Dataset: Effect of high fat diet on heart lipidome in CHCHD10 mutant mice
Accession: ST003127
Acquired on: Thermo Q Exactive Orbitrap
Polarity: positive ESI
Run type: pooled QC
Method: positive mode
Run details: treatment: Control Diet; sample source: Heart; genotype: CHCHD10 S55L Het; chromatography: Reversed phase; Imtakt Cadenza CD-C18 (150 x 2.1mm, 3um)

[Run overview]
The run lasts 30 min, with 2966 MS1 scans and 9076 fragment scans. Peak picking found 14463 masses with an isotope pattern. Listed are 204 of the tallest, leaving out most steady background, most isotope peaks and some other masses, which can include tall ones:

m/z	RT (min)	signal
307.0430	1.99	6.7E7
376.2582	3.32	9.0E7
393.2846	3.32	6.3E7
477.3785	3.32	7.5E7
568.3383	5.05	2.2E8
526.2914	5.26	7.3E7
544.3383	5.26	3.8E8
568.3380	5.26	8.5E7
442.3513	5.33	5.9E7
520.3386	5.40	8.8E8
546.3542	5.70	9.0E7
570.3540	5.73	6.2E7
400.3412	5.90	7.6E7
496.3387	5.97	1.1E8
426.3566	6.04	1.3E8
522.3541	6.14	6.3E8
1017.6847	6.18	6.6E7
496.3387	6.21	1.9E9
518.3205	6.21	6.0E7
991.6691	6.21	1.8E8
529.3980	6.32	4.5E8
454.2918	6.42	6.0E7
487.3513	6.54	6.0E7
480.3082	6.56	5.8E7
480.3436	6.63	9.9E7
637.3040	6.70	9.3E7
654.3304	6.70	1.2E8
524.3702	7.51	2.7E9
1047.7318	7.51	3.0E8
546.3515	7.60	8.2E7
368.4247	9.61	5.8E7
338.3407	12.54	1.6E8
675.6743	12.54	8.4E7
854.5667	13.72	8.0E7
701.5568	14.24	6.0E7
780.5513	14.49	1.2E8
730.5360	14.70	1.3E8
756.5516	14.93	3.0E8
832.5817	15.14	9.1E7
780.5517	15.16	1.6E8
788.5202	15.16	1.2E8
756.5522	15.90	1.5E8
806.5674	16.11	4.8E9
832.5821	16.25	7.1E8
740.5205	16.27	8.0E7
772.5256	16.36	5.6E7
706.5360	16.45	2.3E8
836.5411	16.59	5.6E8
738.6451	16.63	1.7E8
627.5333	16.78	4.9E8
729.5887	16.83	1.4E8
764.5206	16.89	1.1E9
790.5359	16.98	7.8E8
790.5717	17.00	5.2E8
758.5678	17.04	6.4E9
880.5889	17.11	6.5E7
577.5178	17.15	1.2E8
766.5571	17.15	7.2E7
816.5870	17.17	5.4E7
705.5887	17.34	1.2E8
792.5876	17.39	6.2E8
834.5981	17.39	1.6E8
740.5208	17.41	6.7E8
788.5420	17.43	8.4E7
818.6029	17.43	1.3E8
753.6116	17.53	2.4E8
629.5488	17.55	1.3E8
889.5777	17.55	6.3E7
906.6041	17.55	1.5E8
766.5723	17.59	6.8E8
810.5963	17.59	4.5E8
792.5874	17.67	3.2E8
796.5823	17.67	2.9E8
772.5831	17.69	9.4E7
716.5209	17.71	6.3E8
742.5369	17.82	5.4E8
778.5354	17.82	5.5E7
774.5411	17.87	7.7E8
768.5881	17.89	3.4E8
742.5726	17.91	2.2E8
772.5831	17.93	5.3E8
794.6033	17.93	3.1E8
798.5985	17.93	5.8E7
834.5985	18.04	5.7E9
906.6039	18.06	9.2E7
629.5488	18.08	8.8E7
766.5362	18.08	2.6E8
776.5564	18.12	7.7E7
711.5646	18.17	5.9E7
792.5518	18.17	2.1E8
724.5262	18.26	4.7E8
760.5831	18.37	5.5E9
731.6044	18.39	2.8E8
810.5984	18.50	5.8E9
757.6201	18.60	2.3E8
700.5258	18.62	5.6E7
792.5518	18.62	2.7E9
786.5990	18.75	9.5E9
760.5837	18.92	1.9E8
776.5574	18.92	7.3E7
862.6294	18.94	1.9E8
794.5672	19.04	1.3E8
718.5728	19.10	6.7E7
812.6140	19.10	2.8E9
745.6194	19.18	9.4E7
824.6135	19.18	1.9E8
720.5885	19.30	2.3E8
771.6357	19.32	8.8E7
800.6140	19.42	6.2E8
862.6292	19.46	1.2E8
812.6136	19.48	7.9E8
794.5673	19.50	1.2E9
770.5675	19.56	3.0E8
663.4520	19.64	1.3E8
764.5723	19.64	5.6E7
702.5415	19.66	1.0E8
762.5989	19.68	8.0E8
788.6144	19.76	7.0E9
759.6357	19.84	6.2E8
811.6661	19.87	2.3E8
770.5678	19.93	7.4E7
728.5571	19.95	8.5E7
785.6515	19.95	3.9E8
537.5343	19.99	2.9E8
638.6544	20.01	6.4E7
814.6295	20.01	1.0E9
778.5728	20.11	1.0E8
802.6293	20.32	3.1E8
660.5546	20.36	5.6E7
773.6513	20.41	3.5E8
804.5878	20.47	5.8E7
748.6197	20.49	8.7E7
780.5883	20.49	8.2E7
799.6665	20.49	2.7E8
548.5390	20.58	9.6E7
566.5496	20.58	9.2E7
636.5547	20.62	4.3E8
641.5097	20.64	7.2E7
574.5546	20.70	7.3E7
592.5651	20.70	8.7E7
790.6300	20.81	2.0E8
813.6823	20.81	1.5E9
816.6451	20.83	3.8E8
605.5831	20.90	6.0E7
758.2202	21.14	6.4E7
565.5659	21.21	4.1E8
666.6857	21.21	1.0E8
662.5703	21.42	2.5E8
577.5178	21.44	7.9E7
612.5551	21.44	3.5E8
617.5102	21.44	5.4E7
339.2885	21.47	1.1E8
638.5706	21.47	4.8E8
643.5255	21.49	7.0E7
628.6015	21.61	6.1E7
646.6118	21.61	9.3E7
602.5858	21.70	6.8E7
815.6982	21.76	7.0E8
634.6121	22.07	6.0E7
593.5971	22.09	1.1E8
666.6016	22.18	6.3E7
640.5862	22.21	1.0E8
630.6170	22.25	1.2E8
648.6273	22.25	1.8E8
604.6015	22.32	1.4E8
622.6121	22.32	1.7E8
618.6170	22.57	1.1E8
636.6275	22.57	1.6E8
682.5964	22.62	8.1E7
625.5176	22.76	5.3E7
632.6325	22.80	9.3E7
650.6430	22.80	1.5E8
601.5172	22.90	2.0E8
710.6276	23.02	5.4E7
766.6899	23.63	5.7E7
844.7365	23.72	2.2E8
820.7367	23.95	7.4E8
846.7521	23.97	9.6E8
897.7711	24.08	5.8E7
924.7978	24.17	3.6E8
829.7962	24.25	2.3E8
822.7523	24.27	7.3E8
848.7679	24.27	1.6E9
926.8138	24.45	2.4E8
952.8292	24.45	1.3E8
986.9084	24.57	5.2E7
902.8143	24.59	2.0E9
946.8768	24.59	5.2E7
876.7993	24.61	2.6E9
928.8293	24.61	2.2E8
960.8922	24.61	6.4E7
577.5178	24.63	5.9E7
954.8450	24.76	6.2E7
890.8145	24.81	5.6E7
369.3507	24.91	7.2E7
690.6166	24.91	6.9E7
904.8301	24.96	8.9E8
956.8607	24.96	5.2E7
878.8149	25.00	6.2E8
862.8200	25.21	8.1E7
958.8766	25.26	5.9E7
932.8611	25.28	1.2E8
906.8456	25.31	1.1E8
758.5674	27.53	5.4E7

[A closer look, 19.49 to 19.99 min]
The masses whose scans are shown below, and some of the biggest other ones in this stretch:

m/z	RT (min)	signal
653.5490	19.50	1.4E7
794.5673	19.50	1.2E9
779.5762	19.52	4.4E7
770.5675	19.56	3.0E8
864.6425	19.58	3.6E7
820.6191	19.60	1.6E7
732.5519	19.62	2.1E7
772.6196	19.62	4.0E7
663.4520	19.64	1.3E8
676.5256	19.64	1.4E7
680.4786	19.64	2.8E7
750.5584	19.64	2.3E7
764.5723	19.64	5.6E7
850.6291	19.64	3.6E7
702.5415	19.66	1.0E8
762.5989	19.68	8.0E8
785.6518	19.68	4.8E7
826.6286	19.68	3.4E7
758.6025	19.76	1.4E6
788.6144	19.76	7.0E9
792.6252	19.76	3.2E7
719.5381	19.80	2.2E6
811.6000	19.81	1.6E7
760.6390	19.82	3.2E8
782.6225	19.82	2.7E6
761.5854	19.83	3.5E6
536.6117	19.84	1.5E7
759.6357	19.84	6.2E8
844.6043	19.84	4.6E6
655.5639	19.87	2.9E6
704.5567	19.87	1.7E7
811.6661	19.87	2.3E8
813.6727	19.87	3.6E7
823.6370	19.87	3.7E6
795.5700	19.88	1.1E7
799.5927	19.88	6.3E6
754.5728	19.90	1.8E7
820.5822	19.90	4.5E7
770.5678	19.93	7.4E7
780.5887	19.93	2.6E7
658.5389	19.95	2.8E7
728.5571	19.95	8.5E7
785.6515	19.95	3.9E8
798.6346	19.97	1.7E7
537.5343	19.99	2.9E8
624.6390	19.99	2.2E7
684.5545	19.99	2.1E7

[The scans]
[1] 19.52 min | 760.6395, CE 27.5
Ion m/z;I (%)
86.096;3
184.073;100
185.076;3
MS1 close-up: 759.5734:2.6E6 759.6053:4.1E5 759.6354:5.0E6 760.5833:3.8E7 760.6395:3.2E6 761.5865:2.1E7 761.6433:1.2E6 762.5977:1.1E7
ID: [M+H]+ of SM 38:1;O2, C43H87N2O6P. What was isolated is the M+1 isotope of that ion. The spectrum may be mixed.

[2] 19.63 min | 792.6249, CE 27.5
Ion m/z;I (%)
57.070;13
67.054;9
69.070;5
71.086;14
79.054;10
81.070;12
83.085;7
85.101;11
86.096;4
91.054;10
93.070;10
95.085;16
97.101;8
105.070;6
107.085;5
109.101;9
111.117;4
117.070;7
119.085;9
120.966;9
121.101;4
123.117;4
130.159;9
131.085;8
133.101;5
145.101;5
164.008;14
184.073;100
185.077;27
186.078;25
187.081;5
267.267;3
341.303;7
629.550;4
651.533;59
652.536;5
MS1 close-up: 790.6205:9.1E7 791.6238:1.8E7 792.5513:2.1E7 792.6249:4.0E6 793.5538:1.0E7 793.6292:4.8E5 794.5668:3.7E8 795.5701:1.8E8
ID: Composition C47H87NO6P+; not identified further. This ion alone may not settle the call.
Fragment ions: 57.070 C4H9+; 67.054 C5H7+; 69.070 C5H9+; 71.086 C5H11+; 79.054 C6H7+; 81.070 C6H9+; 83.085 C6H11+; 85.101 C6H13+; 86.096 C5H12N+; 91.054 C7H7+; 93.070 C7H9+; 95.085 C7H11+; 97.101 C7H13+; 105.070 C8H9+; 107.085 C8H11+; 109.101 C8H13+; 117.070 C9H9+; 119.085 C9H11+; 130.159 C8H20N+; 131.085 C10H11+; 133.101 C10H13+; 145.101 C11H13+; 651.533 C39H74NO4P+•

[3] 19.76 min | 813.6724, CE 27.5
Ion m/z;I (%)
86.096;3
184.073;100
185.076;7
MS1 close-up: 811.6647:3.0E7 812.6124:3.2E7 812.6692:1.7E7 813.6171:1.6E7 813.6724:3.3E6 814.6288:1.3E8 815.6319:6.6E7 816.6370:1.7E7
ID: Likely the lipid SM 42:3;O2 (C47H91N2O6P, [M+H]+). What was isolated is the M+2 isotope of that ion. The spectrum may be mixed.

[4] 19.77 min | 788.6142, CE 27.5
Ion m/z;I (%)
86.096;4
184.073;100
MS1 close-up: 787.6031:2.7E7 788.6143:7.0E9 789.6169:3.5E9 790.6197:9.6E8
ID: Likely formula C44H86NO8P ([M+H]+, ion C44H87NO8P+).

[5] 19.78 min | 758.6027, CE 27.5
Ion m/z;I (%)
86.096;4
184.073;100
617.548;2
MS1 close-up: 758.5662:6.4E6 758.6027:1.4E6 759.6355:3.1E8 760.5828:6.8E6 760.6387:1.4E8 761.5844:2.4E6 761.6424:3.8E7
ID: Likely formula C43H84NO7P ([M+H]+, ion C43H85NO7P+).

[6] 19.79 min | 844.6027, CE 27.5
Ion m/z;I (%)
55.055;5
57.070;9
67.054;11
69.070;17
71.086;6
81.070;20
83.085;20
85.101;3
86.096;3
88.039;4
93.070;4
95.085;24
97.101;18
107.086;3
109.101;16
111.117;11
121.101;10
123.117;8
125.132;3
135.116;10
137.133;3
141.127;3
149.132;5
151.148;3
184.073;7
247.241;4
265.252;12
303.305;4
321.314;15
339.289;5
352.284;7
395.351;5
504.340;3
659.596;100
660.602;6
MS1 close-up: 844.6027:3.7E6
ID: Level 3: PS 40:2 | C46H86NO10P | [M+H]+.
Fragment ions: 55.055 C4H7+; 57.070 C4H9+; 67.054 C5H7+; 69.070 C5H9+; 71.086 C5H11+; 81.070 C6H9+; 83.085 C6H11+; 93.070 C7H9+; 95.085 C7H11+; 97.101 C7H13+; 109.101 C8H13+; 111.117 C8H15+; 121.101 C9H13+; 123.117 C9H15+; 135.116 C10H15+; 149.132 C11H17+; 265.252 C18H33O+; 321.314 C22H41O+; 339.289 C21H39O3+; 352.284 C21H38NO3+; 395.351 C25H47O3+; 659.596 C43H79O4+

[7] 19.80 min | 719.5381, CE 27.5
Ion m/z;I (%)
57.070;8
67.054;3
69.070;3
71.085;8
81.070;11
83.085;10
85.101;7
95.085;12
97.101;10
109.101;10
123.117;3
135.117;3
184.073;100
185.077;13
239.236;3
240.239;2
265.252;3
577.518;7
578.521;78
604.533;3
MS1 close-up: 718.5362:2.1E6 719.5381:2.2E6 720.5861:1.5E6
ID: Precursor loses C2H8NO4P to 578.521. Small ions: 109.101 C8H13+, 97.101 C7H13+, 95.085 C7H11+, 85.101 C6H13+, 83.085 C6H11+, 81.070 C6H9+, 71.085 C5H11+, 57.070 C4H9+.

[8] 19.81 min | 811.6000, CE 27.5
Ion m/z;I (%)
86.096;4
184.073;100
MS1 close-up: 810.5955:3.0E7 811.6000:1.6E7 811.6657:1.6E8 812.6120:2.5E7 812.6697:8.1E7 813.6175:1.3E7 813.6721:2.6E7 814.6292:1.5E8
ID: Composition C44H86NNaO8P+; not identified further. What was isolated is the M+1 isotope of that ion. The spectrum may be mixed.

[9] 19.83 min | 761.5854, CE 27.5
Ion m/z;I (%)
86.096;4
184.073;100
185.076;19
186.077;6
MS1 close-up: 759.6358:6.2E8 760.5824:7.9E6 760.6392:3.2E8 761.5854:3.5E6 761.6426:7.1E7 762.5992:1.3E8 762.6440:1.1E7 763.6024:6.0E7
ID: Likely the lipid PC 34:1 (C42H82NO8P, [M+H]+). What was isolated is the M+1 isotope of that ion. The spectrum may be mixed.

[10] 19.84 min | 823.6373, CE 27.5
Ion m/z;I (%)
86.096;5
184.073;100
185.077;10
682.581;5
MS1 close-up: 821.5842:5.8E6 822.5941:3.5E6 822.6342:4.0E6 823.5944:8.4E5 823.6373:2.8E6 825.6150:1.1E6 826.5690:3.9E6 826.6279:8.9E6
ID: [M+H]+ of PC O-40:5, C48H88NO7P. What was isolated is the M+1 isotope of that ion.

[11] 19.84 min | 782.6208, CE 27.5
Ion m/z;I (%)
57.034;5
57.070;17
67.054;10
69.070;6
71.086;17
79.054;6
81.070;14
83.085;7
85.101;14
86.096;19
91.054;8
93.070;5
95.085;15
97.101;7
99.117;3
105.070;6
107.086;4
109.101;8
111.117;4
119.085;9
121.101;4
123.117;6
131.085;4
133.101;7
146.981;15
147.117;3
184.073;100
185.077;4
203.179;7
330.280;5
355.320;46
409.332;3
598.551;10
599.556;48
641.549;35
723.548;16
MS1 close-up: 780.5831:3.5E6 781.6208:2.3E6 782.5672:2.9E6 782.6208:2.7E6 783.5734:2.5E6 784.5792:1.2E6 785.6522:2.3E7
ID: Tentative composition C43H87N2NaO6P+. What was isolated is the M+1 isotope of that ion. The spectrum may be mixed.

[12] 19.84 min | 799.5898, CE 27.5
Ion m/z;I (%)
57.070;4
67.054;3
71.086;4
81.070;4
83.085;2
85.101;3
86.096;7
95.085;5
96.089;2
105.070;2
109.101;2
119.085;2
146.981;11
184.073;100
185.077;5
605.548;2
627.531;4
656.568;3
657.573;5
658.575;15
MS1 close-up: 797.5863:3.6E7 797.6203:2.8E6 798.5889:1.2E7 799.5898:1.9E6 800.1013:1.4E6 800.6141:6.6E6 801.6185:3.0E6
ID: Composition C42H85N2NaO8P+; not identified further. This ion alone may not settle the call.
Fragment ions: 57.070 C4H9+; 71.086 C5H11+; 86.096 C5H12N+; 95.085 C7H11+; 146.981 C2H5NaO4P+; 658.575 C40H77NNaO4+

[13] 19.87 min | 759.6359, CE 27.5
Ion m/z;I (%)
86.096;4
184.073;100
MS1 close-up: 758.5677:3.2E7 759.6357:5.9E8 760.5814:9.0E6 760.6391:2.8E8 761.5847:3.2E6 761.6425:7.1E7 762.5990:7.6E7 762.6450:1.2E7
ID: [M+H]+ of SM 38:1;O2, C43H87N2O6P.

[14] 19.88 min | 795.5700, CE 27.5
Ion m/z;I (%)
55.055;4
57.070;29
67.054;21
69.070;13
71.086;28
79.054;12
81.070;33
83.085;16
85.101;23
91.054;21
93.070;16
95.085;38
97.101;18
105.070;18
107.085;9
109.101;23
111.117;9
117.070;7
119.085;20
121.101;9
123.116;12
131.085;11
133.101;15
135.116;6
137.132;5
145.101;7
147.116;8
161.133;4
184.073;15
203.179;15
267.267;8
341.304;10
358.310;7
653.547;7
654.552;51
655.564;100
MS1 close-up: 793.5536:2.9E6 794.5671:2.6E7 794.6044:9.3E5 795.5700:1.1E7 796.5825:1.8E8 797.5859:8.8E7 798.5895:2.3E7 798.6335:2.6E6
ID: Composition C45H81NO8P+; not identified further. Class: Glycerophospholipids. What was isolated is the M+1 isotope of that ion.

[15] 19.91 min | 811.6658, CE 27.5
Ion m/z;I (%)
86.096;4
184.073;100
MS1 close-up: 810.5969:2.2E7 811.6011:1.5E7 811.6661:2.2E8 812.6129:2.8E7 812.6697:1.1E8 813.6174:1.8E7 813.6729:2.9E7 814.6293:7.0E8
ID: Likely the lipid SM 42:3;O2 (C47H91N2O6P, [M+H]+).

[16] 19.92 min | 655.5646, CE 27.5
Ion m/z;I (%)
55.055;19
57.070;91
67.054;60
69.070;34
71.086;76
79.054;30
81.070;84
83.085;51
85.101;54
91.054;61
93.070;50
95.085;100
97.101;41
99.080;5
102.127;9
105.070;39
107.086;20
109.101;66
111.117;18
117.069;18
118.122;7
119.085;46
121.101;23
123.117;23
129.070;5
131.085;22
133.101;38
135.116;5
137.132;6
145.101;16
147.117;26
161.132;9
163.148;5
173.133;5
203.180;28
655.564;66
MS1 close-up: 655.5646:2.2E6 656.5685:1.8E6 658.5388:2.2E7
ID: Composition C43H75O4+; not identified further.
Fragment ions: 55.055 C4H7+; 57.070 C4H9+; 67.054 C5H7+; 69.070 C5H9+; 71.086 C5H11+; 79.054 C6H7+; 81.070 C6H9+; 83.085 C6H11+; 85.101 C6H13+; 91.054 C7H7+; 93.070 C7H9+; 95.085 C7H11+; 97.101 C7H13+; 99.080 C6H11O+; 105.070 C8H9+; 107.086 C8H11+; 109.101 C8H13+; 111.117 C8H15+; 117.069 C9H9+; 119.085 C9H11+; 121.101 C9H13+; 123.117 C9H15+; 129.070 C10H9+; 131.085 C10H11+; 133.101 C10H13+; 135.116 C10H15+; 137.132 C10H17+; 145.101 C11H13+; 147.117 C11H15+; 161.132 C12H17+; 163.148 C12H19+; 173.133 C13H17+; 203.180 C15H23+; 655.564 C43H75O4+ precursor

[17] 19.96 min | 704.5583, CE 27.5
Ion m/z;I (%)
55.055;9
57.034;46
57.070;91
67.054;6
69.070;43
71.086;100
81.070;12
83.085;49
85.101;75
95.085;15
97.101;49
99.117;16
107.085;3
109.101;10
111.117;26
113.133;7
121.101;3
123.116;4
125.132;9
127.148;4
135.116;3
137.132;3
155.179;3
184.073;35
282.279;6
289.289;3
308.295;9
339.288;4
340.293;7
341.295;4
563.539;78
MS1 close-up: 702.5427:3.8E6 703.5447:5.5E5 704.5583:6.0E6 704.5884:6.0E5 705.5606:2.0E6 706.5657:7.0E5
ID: Composition C39H79NO7P+; not identified further.
Fragment ions: 55.055 C4H7+; 57.034 C3H5O+; 57.070 C4H9+; 67.054 C5H7+; 69.070 C5H9+; 71.086 C5H11+; 81.070 C6H9+; 83.085 C6H11+; 85.101 C6H13+; 95.085 C7H11+; 97.101 C7H13+; 99.117 C7H15+; 109.101 C8H13+; 111.117 C8H15+; 113.133 C8H17+; 123.116 C9H15+; 125.132 C9H17+; 127.148 C9H19+; 282.279 C18H36NO+; 308.295 C20H38NO+; 339.288 C21H39O3+; 563.539 C37H71O3+

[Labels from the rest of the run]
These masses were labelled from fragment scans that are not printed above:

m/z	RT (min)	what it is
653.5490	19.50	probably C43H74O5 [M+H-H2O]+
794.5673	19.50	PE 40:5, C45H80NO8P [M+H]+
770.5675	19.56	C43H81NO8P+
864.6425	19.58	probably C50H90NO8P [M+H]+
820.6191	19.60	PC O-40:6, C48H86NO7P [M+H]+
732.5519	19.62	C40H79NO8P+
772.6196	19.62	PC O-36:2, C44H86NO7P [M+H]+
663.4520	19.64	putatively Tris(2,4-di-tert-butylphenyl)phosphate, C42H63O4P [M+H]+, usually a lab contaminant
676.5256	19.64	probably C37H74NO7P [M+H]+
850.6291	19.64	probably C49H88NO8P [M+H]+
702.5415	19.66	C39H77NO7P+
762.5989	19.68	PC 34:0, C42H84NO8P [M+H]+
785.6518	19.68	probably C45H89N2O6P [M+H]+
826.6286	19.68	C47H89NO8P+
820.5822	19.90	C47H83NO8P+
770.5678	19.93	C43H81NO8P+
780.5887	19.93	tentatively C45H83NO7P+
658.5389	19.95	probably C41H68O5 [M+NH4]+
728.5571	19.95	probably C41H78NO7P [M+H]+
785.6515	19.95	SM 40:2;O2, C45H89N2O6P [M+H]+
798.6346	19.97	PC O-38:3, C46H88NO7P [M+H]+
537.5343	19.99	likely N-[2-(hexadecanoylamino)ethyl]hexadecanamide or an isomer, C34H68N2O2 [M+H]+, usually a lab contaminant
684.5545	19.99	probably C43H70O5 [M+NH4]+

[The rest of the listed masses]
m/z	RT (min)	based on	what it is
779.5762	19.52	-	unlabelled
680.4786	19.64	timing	probably [M+NH4]+ of the molecule that gives 663.4520 (putatively Tris(2,4-di-tert-butylphenyl)phosphate), usually a lab contaminant
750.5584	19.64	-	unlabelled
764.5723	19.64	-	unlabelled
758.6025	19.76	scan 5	probably C43H84NO7P [M+H]+
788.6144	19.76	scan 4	probably C44H86NO8P [M+H]+
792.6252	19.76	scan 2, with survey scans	probably an isotope peak of 788.6144, and not the ion that its scan alone suggests
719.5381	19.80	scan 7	unlabelled
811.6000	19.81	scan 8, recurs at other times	perhaps an isotope peak of C44H86NNaO8P+ (perhaps background, or a peak's tail)
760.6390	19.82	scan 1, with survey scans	probably an isotope peak of 759.6357
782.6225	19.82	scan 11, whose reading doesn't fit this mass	unlabelled
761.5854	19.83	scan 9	perhaps an isotope peak of C42H83NO8P+
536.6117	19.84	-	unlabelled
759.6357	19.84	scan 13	SM 38:1;O2, C43H87N2O6P [M+H]+
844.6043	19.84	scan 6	PS 40:2, C46H86NO10P [M+H]+
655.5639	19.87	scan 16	C43H75O4+
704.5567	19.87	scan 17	C39H79NO7P+
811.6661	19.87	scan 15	likely SM 42:3;O2, C47H91N2O6P [M+H]+
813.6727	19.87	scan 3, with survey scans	probably an isotope peak of 811.6661
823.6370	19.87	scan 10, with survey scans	probably an isotope peak of 822.6340
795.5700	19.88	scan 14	perhaps an isotope peak of C45H81NO8P+
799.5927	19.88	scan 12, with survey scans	probably an isotope peak of 796.5825, and not the ion that its scan alone suggests
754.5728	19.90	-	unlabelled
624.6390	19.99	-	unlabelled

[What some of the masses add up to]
- At 19.64 min, 2 masses probably come from one molecule, putatively Tris(2,4-di-tert-butylphenyl)phosphate (C42H63O4P), usually a lab contaminant: 663.4520 [M+H]+ and 680.4786 [M+NH4]+.